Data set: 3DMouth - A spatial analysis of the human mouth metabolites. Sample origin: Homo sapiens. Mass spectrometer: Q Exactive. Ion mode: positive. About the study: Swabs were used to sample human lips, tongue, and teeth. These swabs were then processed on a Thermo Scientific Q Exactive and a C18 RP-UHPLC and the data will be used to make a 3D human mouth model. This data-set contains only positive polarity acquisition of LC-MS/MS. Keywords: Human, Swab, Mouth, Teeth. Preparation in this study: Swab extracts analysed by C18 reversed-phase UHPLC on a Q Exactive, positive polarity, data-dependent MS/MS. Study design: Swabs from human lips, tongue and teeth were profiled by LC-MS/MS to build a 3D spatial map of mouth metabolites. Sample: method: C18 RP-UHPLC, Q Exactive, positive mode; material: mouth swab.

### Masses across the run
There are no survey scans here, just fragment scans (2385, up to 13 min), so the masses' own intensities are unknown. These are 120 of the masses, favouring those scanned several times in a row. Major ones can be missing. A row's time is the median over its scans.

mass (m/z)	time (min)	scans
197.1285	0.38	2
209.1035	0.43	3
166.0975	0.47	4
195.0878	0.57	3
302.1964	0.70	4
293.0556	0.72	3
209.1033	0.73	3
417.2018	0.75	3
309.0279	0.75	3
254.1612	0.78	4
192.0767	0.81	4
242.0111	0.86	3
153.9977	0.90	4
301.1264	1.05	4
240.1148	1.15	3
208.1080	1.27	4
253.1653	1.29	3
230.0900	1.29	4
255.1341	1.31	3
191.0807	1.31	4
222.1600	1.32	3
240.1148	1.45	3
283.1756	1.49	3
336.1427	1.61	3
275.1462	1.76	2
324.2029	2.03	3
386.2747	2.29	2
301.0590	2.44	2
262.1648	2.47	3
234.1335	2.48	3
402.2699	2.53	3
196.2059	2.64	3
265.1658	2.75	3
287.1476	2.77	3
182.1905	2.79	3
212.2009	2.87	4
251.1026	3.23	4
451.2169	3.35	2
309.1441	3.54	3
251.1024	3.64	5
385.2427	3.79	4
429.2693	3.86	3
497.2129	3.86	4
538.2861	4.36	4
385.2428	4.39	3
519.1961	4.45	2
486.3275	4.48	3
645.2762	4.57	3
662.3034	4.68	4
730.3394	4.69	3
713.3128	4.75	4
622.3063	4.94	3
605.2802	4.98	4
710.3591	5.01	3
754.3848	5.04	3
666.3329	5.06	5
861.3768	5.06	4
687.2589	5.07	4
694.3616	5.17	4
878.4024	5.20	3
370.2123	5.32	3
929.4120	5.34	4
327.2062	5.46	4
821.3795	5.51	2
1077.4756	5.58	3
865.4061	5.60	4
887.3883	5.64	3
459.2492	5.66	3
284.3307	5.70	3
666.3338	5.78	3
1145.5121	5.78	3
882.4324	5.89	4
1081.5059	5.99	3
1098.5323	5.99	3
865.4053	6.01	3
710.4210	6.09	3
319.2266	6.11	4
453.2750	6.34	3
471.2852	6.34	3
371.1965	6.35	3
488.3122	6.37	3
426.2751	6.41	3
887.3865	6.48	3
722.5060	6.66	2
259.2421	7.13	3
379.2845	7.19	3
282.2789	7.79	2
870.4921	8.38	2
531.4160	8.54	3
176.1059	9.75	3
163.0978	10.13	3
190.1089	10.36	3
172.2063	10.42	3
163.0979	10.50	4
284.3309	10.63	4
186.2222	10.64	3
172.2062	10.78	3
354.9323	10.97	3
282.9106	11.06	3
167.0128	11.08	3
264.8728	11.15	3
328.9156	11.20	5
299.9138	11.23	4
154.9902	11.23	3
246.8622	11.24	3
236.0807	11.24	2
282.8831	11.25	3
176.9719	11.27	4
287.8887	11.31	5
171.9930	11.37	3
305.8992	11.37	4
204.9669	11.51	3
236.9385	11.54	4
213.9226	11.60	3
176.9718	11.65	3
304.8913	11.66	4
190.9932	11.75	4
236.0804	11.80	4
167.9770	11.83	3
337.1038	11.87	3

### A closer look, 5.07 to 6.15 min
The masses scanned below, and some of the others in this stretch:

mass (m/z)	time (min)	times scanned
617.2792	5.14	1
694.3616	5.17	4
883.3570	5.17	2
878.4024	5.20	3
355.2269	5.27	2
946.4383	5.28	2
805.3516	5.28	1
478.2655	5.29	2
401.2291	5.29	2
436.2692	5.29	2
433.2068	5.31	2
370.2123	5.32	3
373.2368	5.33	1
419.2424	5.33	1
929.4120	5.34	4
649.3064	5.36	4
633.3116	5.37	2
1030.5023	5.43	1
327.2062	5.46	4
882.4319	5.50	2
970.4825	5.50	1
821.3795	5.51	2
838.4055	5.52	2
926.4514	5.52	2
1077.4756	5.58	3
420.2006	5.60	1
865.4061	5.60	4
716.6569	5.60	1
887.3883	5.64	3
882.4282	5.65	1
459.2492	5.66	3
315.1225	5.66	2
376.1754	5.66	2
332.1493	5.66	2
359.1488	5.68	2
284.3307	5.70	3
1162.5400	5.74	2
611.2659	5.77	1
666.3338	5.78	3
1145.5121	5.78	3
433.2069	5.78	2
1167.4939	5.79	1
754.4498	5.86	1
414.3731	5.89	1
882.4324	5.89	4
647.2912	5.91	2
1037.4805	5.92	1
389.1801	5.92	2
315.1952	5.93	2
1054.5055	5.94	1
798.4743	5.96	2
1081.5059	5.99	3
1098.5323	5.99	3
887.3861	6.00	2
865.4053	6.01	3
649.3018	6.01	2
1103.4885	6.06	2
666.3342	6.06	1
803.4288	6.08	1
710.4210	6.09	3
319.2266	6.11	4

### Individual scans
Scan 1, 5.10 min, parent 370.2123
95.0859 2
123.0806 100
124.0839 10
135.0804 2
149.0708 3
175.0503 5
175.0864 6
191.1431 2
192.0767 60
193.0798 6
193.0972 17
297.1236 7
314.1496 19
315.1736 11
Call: C21H28N3O3+; most likely C21H27N3O3 as [M+H]+. No structure assigned.
Fragment ions: 123.0806 = C8H11O+ | 175.0503 = C9H7N2O2+ | 175.0864 = C10H11N2O+ | 192.0767 = C9H10N3O2+ | 193.0972 = C10H13N2O2+ | 297.1236 = C17H17N2O3+ (loss of C4H11N) | 314.1496 = C17H20N3O3+ (loss of C4H8)

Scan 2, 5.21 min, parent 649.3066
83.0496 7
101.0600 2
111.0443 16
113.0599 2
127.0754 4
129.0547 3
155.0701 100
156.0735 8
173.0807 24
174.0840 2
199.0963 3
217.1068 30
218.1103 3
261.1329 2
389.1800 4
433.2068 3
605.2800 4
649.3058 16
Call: Ion formula probably C30H49O15+.
Fragment ions: 83.0496 = C5H7O+ | 111.0443 = C6H7O2+ | 127.0754 = C7H11O2+ | 173.0807 = C8H13O4+ | 217.1068 = C10H17O5+ | 605.2800 = C28H45O14+ (loss of C2H4O) | 649.3058 = C30H49O15+ precursor
Possible structures for C30H48O15 [M+H]+ (probability): O=C1CCCCC(=O)OCCOCCOC(=O)CCCCC(=O)OCCOCCOC(=O)CCCCC(=O)OCCOCCO1 (in silico): 0.22 | other: 0.78

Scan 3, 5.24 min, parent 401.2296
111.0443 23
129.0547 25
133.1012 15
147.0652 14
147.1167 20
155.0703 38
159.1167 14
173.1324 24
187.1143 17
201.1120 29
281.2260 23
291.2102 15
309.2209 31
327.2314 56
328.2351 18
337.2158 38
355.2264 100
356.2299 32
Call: Ion formula probably C24H33O5+.
Fragment ions: 111.0443 = C6H7O2+ | 129.0547 = C6H9O3+ | 147.0652 = C6H11O4+ | 147.1167 = C11H15+ | 159.1167 = C12H15+ | 173.1324 = C13H17+ | 201.1120 = C10H17O4+ | 281.2260 = C21H29+ | 291.2102 = C22H27+ | 309.2209 = C22H29O+ (loss of C2H4O4) | 327.2314 = C22H31O2+ (loss of C2H2O3) | 337.2158 = C23H29O2+ (loss of CH2O2 + H2O) | 355.2264 = C23H31O3+ (loss of CH2O2)
Possible structures (probability): CC(C)C1=CC23CCC4C(C)(C(=O)O)CCCC4(C)C2CC1C1C(=O)OC(=O)C13 as [M+H]+: 0.09 | CC(C)C1=CC23CCC4C(C)(C(=O)O)CCCC4(C)C2CC1C(C(=O)O)C3C(=O)O as [M+H-H2O]+: 0.05 | other: 0.86

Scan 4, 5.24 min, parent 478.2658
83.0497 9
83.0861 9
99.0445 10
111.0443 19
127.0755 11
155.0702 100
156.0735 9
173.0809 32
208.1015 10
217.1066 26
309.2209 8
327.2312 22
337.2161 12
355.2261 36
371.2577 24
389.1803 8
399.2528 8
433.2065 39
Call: Tentative formulas, best first: C26H40NO5S+ 0.09. Neutral losses: C2H7N to 433.2065. Low-mass fragments fit 83.0861 C6H11+.

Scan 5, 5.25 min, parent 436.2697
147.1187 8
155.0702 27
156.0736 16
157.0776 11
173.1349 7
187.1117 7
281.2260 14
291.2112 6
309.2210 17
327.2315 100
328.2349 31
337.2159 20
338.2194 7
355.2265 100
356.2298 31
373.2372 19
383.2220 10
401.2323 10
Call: Tentatively CC(C)C1=CC23CCC4C(C)(C(=O)O)CCCC4(C)C2CC1C(C(=O)O)C3C(=O)O or a related isomer (C24H34O6, [M+NH4]+).
Fragment ions: 147.1187 = C11H15+ | 187.1117 = C13H15O+ | 281.2260 = C21H29+ | 291.2112 = C22H27+ | 309.2210 = C22H29O+ | 327.2315 = C22H31O2+ | 337.2159 = C23H29O2+ | 355.2265 = C23H31O3+ | 373.2372 = C23H33O4+ (loss of CH5NO2) | 383.2220 = C24H31O4+ (loss of 2 H2O + NH3) | 401.2323 = C24H33O5+ (loss of H2O + NH3)
Possible structures for C24H34O6 [M+NH4]+ (probability): CC(C)C1=CC23CCC4C(C)(C(=O)O)CCCC4(C)C2CC1C(C(=O)O)C3C(=O)O: 0.27 | CC(C)C1=CC23CCC4C(C)(C(=O)O)CCCC4(C)C2CC1C(OC=O)C3C(=O)O: 0.06 | other: 0.67

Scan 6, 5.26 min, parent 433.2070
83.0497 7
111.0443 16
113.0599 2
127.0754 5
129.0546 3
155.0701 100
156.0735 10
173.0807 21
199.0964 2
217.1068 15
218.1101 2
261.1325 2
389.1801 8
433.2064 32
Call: [M+H]+ of C20H32O10; best candidate, uncertain: 1,4,7,14,17,20-hexaoxacyclohexacosane-8,13,21,26-tetrone, O=C1CCCCC(=O)OCCOCCOC(=O)CCCCC(=O)OCCOCCO1. Class: Carboxylic acids and derivatives.
Fragment ions: 83.0497 = C5H7O+ | 111.0443 = C6H7O2+ | 127.0754 = C7H11O2+ | 173.0807 = C8H13O4+ | 217.1068 = C10H17O5+ | 389.1801 = C18H29O9+ (loss of C2H4O) | 433.2064 = C20H33O10+ precursor
Possible structures for C20H32O10 [M+H]+ (probability): 1,4,7,14,17,20-hexaoxacyclohexacosane-8,13,21,26-tetrone, O=C1CCCCC(=O)OCCOCCOC(=O)CCCCC(=O)OCCOCCO1: 0.67 | other: 0.33

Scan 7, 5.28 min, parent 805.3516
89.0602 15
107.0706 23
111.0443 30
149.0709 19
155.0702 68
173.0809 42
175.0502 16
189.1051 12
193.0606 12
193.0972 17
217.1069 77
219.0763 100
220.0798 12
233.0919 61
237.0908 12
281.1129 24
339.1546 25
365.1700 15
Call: Low-mass fragments fit 107.0706 C4H11O3+, 89.0602 C4H9O2+. Possible markers: 89.0602 (polyethylene glycol unit).

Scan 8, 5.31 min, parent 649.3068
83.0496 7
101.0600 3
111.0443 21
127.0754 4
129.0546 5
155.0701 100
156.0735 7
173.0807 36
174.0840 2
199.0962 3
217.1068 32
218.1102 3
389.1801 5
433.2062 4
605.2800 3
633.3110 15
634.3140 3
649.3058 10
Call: Ion formula probably C30H49O15+.
Fragment ions: 83.0496 = C5H7O+ | 111.0443 = C6H7O2+ | 127.0754 = C7H11O2+ | 129.0546 = C6H9O3+ | 173.0807 = C8H13O4+ | 217.1068 = C10H17O5+ | 389.1801 = C18H29O9+ | 649.3058 = C30H49O15+ precursor
Possible structures for C30H48O15 [M+H]+ (probability): O=C1CCCCC(=O)OCCOCCOC(=O)CCCCC(=O)OCCOCCOC(=O)CCCCC(=O)OCCOCCO1 (in silico): 0.22 | other: 0.78

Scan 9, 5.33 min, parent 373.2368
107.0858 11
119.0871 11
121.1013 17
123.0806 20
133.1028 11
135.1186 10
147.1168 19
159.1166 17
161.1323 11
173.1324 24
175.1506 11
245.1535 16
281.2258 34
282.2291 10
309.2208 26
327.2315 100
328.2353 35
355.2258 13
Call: Ion formula probably C23H33O4+.
Fragment ions: 107.0858 = C8H11+ | 119.0871 = C9H11+ | 121.1013 = C9H13+ | 123.0806 = C8H11O+ | 135.1186 = C10H15+ | 147.1168 = C11H15+ | 159.1166 = C12H15+ | 161.1323 = C12H17+ | 173.1324 = C13H17+ | 245.1535 = C16H21O2+ | 281.2258 = C21H29+ (loss of C2H4O4) | 309.2208 = C22H29O+ (loss of CH2O2 + H2O) | 327.2315 = C22H31O2+ (loss of CH2O2) | 355.2258 = C23H31O3+ (loss of H2O)

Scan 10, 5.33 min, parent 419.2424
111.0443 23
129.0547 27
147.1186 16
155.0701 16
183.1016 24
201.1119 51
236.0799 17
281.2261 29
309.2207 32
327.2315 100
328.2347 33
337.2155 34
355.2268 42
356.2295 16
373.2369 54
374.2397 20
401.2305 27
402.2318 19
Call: Appears at about the same time as scan 5, and together they fit one molecule, C24H34O6, as [M+NH4]+ there and [M+H]+ here. Tentatively CC(C)C1=CC23CCC4C(C)(C(=O)O)CCCC4(C)C2CC1C(C(=O)O)C3C(=O)O or a related isomer (C24H34O6, [M+H]+).
Fragment ions: 111.0443 = C6H7O2+ | 129.0547 = C6H9O3+ | 147.1186 = C11H15+ | 183.1016 = C10H15O3+ | 201.1119 = C10H17O4+ | 281.2261 = C21H29+ | 309.2207 = C22H29O+ | 327.2315 = C22H31O2+ (loss of C2H4O4) | 337.2155 = C23H29O2+ | 355.2268 = C23H31O3+ (loss of CH2O2 + H2O) | 373.2369 = C23H33O4+ (loss of CH2O2) | 401.2305 = C24H33O5+ (loss of H2O)
Possible structures for C24H34O6 [M+H]+ (probability): CC(C)C1=CC23CCC4C(C)(C(=O)O)CCCC4(C)C2CC1C(C(=O)O)C3C(=O)O: 0.20 | CC(C)C1=CC23CCC4C(C)(C(=O)O)CCCC4(C)C2CC1C(OC=O)C3C(=O)O: 0.04 | other: 0.76

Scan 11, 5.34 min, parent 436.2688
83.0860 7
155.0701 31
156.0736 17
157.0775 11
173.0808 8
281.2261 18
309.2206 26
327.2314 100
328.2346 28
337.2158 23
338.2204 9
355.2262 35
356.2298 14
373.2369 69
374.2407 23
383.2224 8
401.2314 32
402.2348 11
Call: Tentatively CC(C)C1=CC23CCC4C(C)(C(=O)O)CCCC4(C)C2CC1C(C(=O)O)C3C(=O)O or a related isomer (C24H34O6, [M+NH4]+).
Fragment ions: 83.0860 = C6H11+ | 173.0808 = C8H13O4+ | 281.2261 = C21H29+ | 309.2206 = C22H29O+ | 327.2314 = C22H31O2+ | 337.2158 = C23H29O2+ | 355.2262 = C23H31O3+ | 373.2369 = C23H33O4+ (loss of CH5NO2) | 383.2224 = C24H31O4+ (loss of 2 H2O + NH3) | 401.2314 = C24H33O5+ (loss of H2O + NH3)
Possible structures for C24H34O6 [M+NH4]+ (probability): CC(C)C1=CC23CCC4C(C)(C(=O)O)CCCC4(C)C2CC1C(C(=O)O)C3C(=O)O: 0.27 | CC(C)C1=CC23CCC4C(C)(C(=O)O)CCCC4(C)C2CC1C(OC=O)C3C(=O)O: 0.06 | other: 0.67

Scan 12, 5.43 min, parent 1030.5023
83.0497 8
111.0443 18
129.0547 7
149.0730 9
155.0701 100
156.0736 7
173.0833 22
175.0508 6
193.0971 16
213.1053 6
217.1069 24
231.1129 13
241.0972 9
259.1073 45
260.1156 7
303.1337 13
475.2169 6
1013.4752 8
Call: Ion formula probably C46H78NO24+. What was isolated is the M+2 isotope of that ion.

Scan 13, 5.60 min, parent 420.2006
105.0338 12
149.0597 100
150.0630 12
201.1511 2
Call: Likely 2-[2-[2-(2-benzoyloxyethoxy)ethoxy]ethoxy]ethyl benzoate, O=C(OCCOCCOCCOCCOC(=O)c1ccccc1)c1ccccc1 (C22H26O7, [M+NH4]+). Class: Benzene and substituted derivatives.
Fragment ions: 105.0338 = C7H5O+ benzoyl | 149.0597 = C9H9O2+ (*CCOC(=O)c1ccccc1)
Possible structures for C22H26O7 [M+NH4]+ (probability): 2-[2-[2-(2-benzoyloxyethoxy)ethoxy]ethoxy]ethyl benzoate, O=C(OCCOCCOCCOCCOC(=O)c1ccccc1)c1ccccc1: 0.77 | other: 0.23

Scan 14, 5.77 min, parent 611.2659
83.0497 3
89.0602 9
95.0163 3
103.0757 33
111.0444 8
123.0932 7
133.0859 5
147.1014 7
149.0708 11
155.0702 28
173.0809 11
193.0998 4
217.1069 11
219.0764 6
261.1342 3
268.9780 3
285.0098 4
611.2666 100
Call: Low-mass fragments fit 123.0932 C7H11N2+, 89.0602 C4H9O2+. Possible markers: 89.0602 (polyethylene glycol unit).

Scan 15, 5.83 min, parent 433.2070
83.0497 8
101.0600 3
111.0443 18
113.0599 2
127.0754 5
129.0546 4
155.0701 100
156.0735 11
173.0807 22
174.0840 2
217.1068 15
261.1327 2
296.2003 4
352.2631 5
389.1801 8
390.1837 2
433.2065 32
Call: [M+H]+ of C20H32O10; best candidate, uncertain: 1,4,7,14,17,20-hexaoxacyclohexacosane-8,13,21,26-tetrone, O=C1CCCCC(=O)OCCOCCOC(=O)CCCCC(=O)OCCOCCO1. Class: Carboxylic acids and derivatives.
Fragment ions: 83.0497 = C5H7O+ | 111.0443 = C6H7O2+ | 127.0754 = C7H11O2+ | 173.0807 = C8H13O4+ | 217.1068 = C10H17O5+ | 389.1801 = C18H29O9+ (loss of C2H4O) | 433.2065 = C20H33O10+ precursor
Possible structures for C20H32O10 [M+H]+ (probability): 1,4,7,14,17,20-hexaoxacyclohexacosane-8,13,21,26-tetrone, O=C1CCCCC(=O)OCCOCCOC(=O)CCCCC(=O)OCCOCCO1: 0.67 | other: 0.33

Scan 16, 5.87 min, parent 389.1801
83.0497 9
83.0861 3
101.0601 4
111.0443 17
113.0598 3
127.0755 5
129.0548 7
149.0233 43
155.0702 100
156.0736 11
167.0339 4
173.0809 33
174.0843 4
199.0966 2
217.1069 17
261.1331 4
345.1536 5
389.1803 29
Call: [M+H]+ of C18H28O9; best candidate, uncertain: 1,4,7,14,17-pentaoxacyclotricosane-8,13,18,23-tetrone, O=C1CCCCC(=O)OCCOC(=O)CCCCC(=O)OCCOCCO1.
Fragment ions: 83.0497 = C5H7O+ | 111.0443 = C6H7O2+ | 127.0755 = C7H11O2+ | 129.0548 = C6H9O3+ | 149.0233 = C8H5O3+ | 167.0339 = C8H7O4+ | 173.0809 = C8H13O4+ | 217.1069 = C10H17O5+ | 261.1331 = C12H21O6+ | 345.1536 = C16H25O8+ (loss of C2H4O) | 389.1803 = C18H29O9+ precursor
Possible structures for C18H28O9 [M+H]+ (probability): 1,4,7,14,17-pentaoxacyclotricosane-8,13,18,23-tetrone, O=C1CCCCC(=O)OCCOC(=O)CCCCC(=O)OCCOCCO1: 0.65 | other: 0.35

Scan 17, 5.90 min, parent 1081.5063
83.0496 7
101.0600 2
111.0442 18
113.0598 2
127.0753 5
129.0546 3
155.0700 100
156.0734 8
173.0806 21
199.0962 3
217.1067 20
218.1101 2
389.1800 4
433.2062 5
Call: Ion formula probably C50H81O25+.
Fragment ions: 83.0496 = C5H7O+ | 111.0442 = C6H7O2+ | 127.0753 = C7H11O2+ | 173.0806 = C8H13O4+ | 217.1067 = C10H17O5+

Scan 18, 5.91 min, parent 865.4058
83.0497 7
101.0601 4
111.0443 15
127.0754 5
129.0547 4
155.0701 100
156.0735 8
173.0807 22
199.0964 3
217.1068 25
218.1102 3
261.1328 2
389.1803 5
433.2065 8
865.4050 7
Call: Ion formula probably C40H65O20+.
Fragment ions: 83.0497 = C5H7O+ | 111.0443 = C6H7O2+ | 127.0754 = C7H11O2+ | 129.0547 = C6H9O3+ | 173.0807 = C8H13O4+ | 217.1068 = C10H17O5+ | 389.1803 = C18H29O9+ | 865.4050 = C40H65O20+ precursor

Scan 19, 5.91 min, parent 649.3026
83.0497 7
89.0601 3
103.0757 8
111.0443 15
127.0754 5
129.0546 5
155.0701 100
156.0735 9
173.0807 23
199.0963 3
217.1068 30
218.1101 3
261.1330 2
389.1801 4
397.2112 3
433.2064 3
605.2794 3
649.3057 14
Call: Ion formula probably C30H49O15+.
Fragment ions: 83.0497 = C5H7O+ | 103.0757 = C5H11O2+ | 111.0443 = C6H7O2+ | 127.0754 = C7H11O2+ | 129.0546 = C6H9O3+ | 173.0807 = C8H13O4+ | 217.1068 = C10H17O5+ | 649.3057 = C30H49O15+ precursor
Possible structures for C30H48O15 [M+H]+ (probability): O=C1CCCCC(=O)OCCOCCOC(=O)CCCCC(=O)OCCOCCOC(=O)CCCCC(=O)OCCOCCO1 (in silico): 0.22 | other: 0.78

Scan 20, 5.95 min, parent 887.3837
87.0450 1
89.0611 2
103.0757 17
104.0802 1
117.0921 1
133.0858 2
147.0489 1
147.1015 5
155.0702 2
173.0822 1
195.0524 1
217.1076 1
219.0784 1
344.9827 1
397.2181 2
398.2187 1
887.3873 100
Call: C40H64NaO20+; most likely C40H64O20 as [M+Na]+. No structure assigned. Another ion of the same compound would help confirm this.
Fragment ions: 89.0611 = C4H9O2+ | 103.0757 = C5H11O2+ | 147.1015 = C7H15O3+ | 217.1076 = C10H17O5+ | 219.0784 = C14H12NaO+ | 887.3873 = C40H64NaO20+ precursor

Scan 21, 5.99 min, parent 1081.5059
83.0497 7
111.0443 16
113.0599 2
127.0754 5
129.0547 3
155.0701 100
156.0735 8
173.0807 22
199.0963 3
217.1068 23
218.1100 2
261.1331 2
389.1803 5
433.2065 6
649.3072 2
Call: Ion formula probably C50H81O25+.
Fragment ions: 83.0497 = C5H7O+ | 111.0443 = C6H7O2+ | 127.0754 = C7H11O2+ | 173.0807 = C8H13O4+ | 217.1068 = C10H17O5+ | 389.1803 = C18H29O9+

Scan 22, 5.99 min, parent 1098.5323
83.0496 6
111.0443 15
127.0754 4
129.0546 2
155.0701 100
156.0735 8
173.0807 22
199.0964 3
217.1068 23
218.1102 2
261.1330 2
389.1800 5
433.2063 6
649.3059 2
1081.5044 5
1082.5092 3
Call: C50H84NO25+; most likely C50H80O25 as [M+NH4]+. No structure assigned.
Fragment ions: 83.0496 = C5H7O+ | 111.0443 = C6H7O2+ | 127.0754 = C7H11O2+ | 173.0807 = C8H13O4+ | 217.1068 = C10H17O5+ | 389.1800 = C18H29O9+ | 1081.5044 = C50H81O25+ (loss of NH3)

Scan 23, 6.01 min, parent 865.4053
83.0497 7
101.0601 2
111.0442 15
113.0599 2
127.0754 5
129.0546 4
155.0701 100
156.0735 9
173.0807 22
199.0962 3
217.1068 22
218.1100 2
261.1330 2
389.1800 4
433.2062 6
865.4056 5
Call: Elutes with scan 20, and together they fit one molecule, C40H64O20, as [M+Na]+ there and [M+H]+ here. The ion is then C40H65O20+.
Fragment ions: 83.0497 = C5H7O+ | 111.0442 = C6H7O2+ | 127.0754 = C7H11O2+ | 129.0546 = C6H9O3+ | 173.0807 = C8H13O4+ | 217.1068 = C10H17O5+ | 389.1800 = C18H29O9+ | 865.4056 = C40H65O20+ precursor

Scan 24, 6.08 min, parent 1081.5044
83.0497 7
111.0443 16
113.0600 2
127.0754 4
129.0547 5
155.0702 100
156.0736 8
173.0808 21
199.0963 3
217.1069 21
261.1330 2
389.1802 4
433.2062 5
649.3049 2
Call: Comes out with scan 22, and the two masses fit one molecule, C50H80O25, as [M+NH4]+ there and [M+H]+ here. So this ion is probably C50H81O25+.
Fragment ions: 83.0497 = C5H7O+ | 111.0443 = C6H7O2+ | 127.0754 = C7H11O2+ | 129.0547 = C6H9O3+ | 173.0808 = C8H13O4+ | 217.1069 = C10H17O5+ | 389.1802 = C18H29O9+

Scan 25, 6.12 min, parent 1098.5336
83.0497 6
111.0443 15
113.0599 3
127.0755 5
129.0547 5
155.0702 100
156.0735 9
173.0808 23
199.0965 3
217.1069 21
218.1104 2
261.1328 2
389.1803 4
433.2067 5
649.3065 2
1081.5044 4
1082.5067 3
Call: C50H84NO25+; most likely C50H80O25 as [M+NH4]+. No structure assigned.
Fragment ions: 83.0497 = C5H7O+ | 111.0443 = C6H7O2+ | 127.0755 = C7H11O2+ | 129.0547 = C6H9O3+ | 173.0808 = C8H13O4+ | 217.1069 = C10H17O5+ | 389.1803 = C18H29O9+ | 433.2067 = C20H33O10+ | 1081.5044 = C50H81O25+ (loss of NH3)

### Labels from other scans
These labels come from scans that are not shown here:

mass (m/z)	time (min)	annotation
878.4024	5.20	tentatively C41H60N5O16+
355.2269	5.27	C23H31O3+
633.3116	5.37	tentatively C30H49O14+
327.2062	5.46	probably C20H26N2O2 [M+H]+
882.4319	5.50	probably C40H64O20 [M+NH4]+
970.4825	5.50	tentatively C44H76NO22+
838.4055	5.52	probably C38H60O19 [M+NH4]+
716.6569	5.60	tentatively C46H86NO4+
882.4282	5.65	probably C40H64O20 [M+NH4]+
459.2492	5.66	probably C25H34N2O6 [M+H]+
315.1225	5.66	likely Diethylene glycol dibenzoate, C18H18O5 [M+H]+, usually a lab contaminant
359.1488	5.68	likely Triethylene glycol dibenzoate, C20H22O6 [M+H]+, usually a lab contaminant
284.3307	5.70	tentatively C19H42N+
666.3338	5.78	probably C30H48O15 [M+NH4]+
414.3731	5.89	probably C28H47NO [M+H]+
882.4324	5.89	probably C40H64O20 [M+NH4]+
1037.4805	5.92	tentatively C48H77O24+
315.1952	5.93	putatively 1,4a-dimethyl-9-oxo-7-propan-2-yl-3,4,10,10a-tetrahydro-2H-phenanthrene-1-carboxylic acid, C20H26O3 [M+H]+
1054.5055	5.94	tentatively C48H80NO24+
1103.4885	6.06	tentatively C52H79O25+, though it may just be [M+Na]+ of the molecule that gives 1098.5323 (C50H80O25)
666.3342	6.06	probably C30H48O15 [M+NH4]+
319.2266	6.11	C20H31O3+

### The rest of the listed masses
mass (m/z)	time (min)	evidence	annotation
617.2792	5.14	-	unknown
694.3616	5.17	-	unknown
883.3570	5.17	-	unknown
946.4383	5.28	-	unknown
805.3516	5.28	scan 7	unknown
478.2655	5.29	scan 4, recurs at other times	unknown (perhaps background, or a peak's tail)
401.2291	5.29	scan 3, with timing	probably [M+H-H2O]+ of the molecule that gives 419.2424 (C24H34O6)
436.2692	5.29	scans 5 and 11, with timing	probably [M+NH4]+ of the molecule that gives 419.2424 (C24H34O6)
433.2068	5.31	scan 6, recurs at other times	tentatively 1,4,7,14,17,20-hexaoxacyclohexacosane-8,13,21,26-tetrone, C20H32O10 [M+H]+, usually a lab contaminant (perhaps background, or a peak's tail)
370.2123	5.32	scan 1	probably C21H27N3O3 [M+H]+
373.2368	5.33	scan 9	tentatively C23H33O4+
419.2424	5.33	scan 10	tentatively CC(C)C1=CC23CCC4C(C)(C(=O)O)CCCC4(C)C2CC1C(C(=O)O)C3C(=O)O or an isomer, C24H34O6 [M+H]+
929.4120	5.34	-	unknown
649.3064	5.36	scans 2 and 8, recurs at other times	tentatively C30H49O15+ (perhaps background, or a peak's tail)
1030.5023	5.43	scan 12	perhaps an isotope peak of C46H78NO24+
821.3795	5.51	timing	probably [M+H]+ of the molecule that gives 838.4055 (C38H60O19)
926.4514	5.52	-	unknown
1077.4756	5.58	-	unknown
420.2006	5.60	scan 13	likely 2-[2-[2-(2-benzoyloxyethoxy)ethoxy]ethoxy]ethyl benzoate, C22H26O7 [M+NH4]+, usually a lab contaminant
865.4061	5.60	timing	probably [M+H]+ of the molecule that gives 882.4282 (C40H64O20)
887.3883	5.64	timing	probably [M+Na]+ of the molecule that gives 882.4282 (C40H64O20)
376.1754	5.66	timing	probably [M+NH4]+ of the molecule that gives 359.1488 (likely Triethylene glycol dibenzoate), usually a lab contaminant
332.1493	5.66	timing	probably [M+NH4]+ of the molecule that gives 315.1225 (likely Diethylene glycol dibenzoate), usually a lab contaminant
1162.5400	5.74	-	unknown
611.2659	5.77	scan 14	unknown
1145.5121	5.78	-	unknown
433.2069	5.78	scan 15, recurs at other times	tentatively 1,4,7,14,17,20-hexaoxacyclohexacosane-8,13,21,26-tetrone, C20H32O10 [M+H]+, usually a lab contaminant (perhaps background, or a peak's tail)
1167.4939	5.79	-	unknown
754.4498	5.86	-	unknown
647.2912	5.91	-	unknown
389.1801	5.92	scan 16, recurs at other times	tentatively 1,4,7,14,17-pentaoxacyclotricosane-8,13,18,23-tetrone, C18H28O9 [M+H]+, usually a lab contaminant (perhaps background, or a peak's tail)
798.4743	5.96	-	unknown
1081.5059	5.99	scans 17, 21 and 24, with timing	probably [M+H]+ of the molecule that gives 1098.5323 (C50H80O25)
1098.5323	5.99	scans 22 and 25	probably C50H80O25 [M+NH4]+
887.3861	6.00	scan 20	probably C40H64O20 [M+Na]+
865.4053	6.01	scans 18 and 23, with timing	probably [M+H]+ of the molecule that gives 887.3861 (C40H64O20)
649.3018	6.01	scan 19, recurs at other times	tentatively C30H49O15+ (perhaps background, or a peak's tail)
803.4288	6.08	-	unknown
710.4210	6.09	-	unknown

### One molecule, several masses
- At 5.33 min, 3 masses probably come from one molecule, tentatively CC(C)C1=CC23CCC4C(C)(C(=O)O)CCCC4(C)C2CC1C(C(=O)O)C3C(=O)O or an isomer (C24H34O6): 419.2424 [M+H]+, 436.2692 [M+NH4]+ and 401.2291 [M+H-H2O]+.
- At 5.52 min, 2 masses probably come from one molecule, C38H60O19: 838.4055 [M+NH4]+ and 821.3795 [M+H]+.
- At 5.65 min, 3 masses probably come from one molecule, C40H64O20: 882.4282 [M+NH4]+, 865.4061 [M+H]+ and 887.3883 [M+Na]+.
- At 5.66 min, 2 masses probably come from one molecule, likely Diethylene glycol dibenzoate (C18H18O5), usually a lab contaminant: 315.1225 [M+H]+ and 332.1493 [M+NH4]+.
- At 5.68 min, 2 masses probably come from one molecule, likely Triethylene glycol dibenzoate (C20H22O6), usually a lab contaminant: 359.1488 [M+H]+ and 376.1754 [M+NH4]+.
- At 5.99 min, 2 masses probably come from one molecule, C50H80O25: 1098.5323 [M+NH4]+ and 1081.5059 [M+H]+.
- At 6.00 min, 2 masses probably come from one molecule, C40H64O20: 887.3861 [M+Na]+ and 865.4053 [M+H]+.